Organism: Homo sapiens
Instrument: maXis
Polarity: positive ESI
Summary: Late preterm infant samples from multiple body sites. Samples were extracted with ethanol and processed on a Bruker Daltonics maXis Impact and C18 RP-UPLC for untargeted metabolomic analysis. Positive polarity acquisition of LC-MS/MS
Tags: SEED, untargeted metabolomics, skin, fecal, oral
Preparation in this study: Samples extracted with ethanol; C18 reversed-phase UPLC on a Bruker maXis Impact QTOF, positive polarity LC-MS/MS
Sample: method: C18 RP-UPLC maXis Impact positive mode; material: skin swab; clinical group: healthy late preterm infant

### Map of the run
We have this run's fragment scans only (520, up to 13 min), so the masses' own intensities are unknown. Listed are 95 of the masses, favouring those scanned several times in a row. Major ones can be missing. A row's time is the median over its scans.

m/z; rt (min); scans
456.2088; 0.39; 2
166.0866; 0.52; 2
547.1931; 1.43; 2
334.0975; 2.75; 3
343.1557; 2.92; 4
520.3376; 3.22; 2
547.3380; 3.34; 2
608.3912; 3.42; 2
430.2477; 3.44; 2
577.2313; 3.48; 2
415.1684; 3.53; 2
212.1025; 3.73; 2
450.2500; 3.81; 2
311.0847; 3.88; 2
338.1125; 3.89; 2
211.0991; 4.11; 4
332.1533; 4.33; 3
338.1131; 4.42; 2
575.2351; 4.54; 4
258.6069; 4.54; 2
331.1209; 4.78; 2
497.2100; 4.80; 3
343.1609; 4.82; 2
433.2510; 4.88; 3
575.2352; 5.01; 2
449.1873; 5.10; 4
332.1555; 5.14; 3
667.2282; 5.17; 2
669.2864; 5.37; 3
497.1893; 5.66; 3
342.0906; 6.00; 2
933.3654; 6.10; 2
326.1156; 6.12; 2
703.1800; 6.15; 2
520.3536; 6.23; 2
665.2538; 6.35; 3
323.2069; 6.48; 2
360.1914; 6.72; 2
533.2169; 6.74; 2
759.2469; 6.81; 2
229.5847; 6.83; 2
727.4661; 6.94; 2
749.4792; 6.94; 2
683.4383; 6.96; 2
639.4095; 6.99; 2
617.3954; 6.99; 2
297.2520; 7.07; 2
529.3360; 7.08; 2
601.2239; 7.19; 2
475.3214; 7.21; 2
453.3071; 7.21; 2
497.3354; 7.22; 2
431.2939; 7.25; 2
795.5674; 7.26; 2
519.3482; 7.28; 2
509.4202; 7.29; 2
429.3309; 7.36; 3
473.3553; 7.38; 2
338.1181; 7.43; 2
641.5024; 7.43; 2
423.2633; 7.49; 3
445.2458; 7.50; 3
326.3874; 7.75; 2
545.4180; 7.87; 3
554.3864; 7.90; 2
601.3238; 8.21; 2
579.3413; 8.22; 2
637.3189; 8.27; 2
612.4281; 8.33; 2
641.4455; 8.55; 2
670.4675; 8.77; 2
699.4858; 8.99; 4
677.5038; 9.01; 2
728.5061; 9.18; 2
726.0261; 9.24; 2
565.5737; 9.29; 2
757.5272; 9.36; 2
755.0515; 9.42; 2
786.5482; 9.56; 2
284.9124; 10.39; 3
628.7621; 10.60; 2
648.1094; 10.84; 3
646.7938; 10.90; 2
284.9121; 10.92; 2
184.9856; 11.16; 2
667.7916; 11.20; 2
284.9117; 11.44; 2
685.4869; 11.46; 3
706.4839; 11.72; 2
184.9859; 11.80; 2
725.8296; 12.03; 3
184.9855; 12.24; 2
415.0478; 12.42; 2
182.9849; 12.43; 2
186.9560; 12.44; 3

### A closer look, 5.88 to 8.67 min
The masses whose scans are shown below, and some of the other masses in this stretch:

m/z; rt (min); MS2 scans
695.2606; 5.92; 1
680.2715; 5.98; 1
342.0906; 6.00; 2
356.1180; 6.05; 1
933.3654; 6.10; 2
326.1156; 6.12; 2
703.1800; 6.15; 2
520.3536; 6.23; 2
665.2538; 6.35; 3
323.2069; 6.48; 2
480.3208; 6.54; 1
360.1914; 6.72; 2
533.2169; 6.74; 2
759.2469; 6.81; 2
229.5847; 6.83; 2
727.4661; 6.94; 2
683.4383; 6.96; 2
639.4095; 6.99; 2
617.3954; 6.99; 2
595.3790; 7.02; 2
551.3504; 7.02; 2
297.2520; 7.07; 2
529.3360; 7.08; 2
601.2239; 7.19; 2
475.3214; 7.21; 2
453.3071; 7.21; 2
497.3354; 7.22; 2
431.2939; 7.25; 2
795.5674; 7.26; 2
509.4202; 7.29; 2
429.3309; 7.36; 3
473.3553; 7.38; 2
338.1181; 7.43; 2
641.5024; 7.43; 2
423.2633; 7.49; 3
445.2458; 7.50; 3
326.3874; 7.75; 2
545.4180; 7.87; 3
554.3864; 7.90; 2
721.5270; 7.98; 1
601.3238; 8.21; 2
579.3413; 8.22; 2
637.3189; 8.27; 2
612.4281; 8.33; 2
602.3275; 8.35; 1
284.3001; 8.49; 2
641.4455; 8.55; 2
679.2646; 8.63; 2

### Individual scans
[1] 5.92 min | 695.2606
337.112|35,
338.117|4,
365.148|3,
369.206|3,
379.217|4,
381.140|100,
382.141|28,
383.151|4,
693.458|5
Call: Tentative formulas, best first: C27H43N4O17+, score 0.09.

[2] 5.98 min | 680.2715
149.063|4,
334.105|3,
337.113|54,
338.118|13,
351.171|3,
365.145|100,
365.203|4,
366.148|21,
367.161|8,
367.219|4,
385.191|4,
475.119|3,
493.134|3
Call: Tentative formulas, best first: C36H42NO12+, score 0.12.

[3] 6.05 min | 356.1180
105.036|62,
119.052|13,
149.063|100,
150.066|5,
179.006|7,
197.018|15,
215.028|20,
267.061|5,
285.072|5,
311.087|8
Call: No confident match or formula.

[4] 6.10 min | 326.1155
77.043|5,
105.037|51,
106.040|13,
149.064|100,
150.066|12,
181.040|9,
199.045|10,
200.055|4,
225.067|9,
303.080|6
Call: Tentative formulas, best first: C14H20N3O4S+, score 0.09.

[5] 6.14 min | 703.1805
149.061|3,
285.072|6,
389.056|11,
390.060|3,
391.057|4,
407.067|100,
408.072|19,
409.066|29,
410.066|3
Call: Tentative formulas, best first: C33H36O15P+, score 0.08.

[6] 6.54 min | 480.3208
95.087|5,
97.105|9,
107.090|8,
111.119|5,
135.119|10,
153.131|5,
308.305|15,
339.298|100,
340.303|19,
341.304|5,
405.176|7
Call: Mass differences fit C2H8NO4P to 339.298. Fragments with one fitting formula: 135.119 C10H15+, 111.119 C8H15+.

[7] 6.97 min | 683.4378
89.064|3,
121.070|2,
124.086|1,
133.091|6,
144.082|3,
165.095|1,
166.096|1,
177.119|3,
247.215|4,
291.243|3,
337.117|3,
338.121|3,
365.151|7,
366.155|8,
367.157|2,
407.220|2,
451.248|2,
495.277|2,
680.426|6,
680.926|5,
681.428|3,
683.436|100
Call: Tentative composition C35H64NaO11+. A better scan would help confirm this.

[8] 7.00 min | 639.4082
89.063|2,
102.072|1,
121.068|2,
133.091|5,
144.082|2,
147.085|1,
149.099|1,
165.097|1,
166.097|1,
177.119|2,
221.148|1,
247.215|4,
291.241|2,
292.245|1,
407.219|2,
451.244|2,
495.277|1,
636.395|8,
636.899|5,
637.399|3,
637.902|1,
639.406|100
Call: Tentative composition C33H60NaO10+. A better scan would help confirm this.

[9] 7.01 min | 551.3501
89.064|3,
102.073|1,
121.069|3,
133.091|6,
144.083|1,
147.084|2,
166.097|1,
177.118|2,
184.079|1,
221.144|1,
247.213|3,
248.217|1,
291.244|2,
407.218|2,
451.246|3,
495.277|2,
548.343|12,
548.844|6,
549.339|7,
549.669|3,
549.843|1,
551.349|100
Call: Tentative composition C29H52NaO8+. Another ion of the same compound would help confirm this.

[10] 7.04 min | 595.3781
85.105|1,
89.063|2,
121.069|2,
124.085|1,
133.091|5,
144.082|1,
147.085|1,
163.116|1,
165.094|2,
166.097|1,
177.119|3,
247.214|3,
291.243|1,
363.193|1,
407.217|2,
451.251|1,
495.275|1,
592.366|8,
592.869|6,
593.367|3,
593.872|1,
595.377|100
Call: Tentative composition C31H56NaO9+. A better scan would help confirm this.

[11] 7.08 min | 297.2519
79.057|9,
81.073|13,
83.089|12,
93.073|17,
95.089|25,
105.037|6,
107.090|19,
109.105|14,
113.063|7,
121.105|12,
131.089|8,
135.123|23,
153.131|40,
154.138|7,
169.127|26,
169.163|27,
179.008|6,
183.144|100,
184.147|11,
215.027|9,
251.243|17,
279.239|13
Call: Mass differences fit H2O to 279.239.

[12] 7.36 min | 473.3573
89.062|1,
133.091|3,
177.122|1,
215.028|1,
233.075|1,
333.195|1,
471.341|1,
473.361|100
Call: Tentative composition C30H49O4+. A better scan would help confirm this.

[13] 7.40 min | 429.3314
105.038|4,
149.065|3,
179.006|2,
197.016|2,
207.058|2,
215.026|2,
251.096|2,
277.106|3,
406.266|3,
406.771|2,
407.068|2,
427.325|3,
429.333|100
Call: Tentative composition C23H45N2O5+. Another ion of the same compound would help confirm this.

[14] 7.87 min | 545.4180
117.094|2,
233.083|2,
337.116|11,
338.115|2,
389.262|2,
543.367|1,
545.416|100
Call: Tentative composition C32H58NaO5+. Another ion of the same compound would help confirm this.

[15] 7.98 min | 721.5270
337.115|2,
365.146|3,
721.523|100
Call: Tentative composition C40H74NaO9+. Another ion of the same compound would help confirm this.

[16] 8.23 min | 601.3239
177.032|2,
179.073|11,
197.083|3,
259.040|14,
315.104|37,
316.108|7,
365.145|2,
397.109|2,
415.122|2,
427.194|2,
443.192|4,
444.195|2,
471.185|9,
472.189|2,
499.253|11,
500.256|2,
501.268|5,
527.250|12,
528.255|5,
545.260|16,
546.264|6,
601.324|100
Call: Tentative formulas, best first: C30H49O12+, score 0.37. Mass differences fit C4H8 to 545.260.

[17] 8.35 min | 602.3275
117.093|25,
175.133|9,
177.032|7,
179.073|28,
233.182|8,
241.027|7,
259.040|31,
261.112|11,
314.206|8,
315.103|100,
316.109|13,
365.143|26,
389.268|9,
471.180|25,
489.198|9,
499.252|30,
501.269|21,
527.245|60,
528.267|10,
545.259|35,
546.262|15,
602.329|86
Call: Tentative formulas, best first: C40H44NO4+, score 0.09. Fragments with one fitting formula: 117.093 C6H13O2+.

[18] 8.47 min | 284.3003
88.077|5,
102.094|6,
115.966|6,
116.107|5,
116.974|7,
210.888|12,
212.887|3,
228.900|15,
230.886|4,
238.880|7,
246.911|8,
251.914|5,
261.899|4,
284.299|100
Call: Reads as inorganic or metal-containing ion. Confidence 0.80.

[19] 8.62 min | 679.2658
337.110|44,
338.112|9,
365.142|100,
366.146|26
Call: Tentative formulas, best first: C33H43O15+, score 0.11.

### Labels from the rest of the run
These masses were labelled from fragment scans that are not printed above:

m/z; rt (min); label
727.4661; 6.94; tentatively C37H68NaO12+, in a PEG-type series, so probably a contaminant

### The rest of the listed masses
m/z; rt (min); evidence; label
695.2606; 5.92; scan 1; no label
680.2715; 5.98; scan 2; no label
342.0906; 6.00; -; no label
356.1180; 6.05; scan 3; no label
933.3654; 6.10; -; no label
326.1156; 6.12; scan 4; no label
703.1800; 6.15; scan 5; no label
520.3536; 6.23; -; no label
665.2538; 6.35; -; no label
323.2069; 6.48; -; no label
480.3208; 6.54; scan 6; no label
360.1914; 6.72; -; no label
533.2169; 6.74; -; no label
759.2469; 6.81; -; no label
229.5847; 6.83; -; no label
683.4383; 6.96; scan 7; tentatively C35H64NaO11+, in a PEG-type series, so probably a contaminant
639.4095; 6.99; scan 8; tentatively C33H60NaO10+, in a PEG-type series, so probably a contaminant
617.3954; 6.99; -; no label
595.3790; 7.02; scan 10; tentatively C31H56NaO9+, in a PEG-type series, so probably a contaminant
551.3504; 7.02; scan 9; tentatively C29H52NaO8+, in a PEG-type series, so probably a contaminant
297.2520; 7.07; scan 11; no label
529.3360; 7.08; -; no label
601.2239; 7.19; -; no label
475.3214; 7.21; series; likely an ethoxylated polymer, one of a series 44.026 Da apart in neutral mass
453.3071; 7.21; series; likely an ethoxylated polymer, one of a series 44.026 Da apart in neutral mass
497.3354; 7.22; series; likely an ethoxylated polymer, one of a series 44.026 Da apart in neutral mass
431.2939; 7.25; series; likely an ethoxylated polymer, one of a series 44.026 Da apart in neutral mass
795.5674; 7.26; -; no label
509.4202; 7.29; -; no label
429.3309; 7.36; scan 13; tentatively C23H45N2O5+
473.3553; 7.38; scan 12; tentatively C30H49O4+
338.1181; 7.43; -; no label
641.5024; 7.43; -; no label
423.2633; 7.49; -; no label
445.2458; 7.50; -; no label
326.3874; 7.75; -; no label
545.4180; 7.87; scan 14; tentatively C32H58NaO5+
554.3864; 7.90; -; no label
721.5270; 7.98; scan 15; tentatively C40H74NaO9+
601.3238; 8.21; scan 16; no label
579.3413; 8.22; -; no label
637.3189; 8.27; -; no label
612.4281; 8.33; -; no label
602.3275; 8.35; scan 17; no label
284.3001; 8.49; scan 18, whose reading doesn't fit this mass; no label
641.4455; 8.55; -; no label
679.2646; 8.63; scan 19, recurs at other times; no label (perhaps background, or a peak's tail)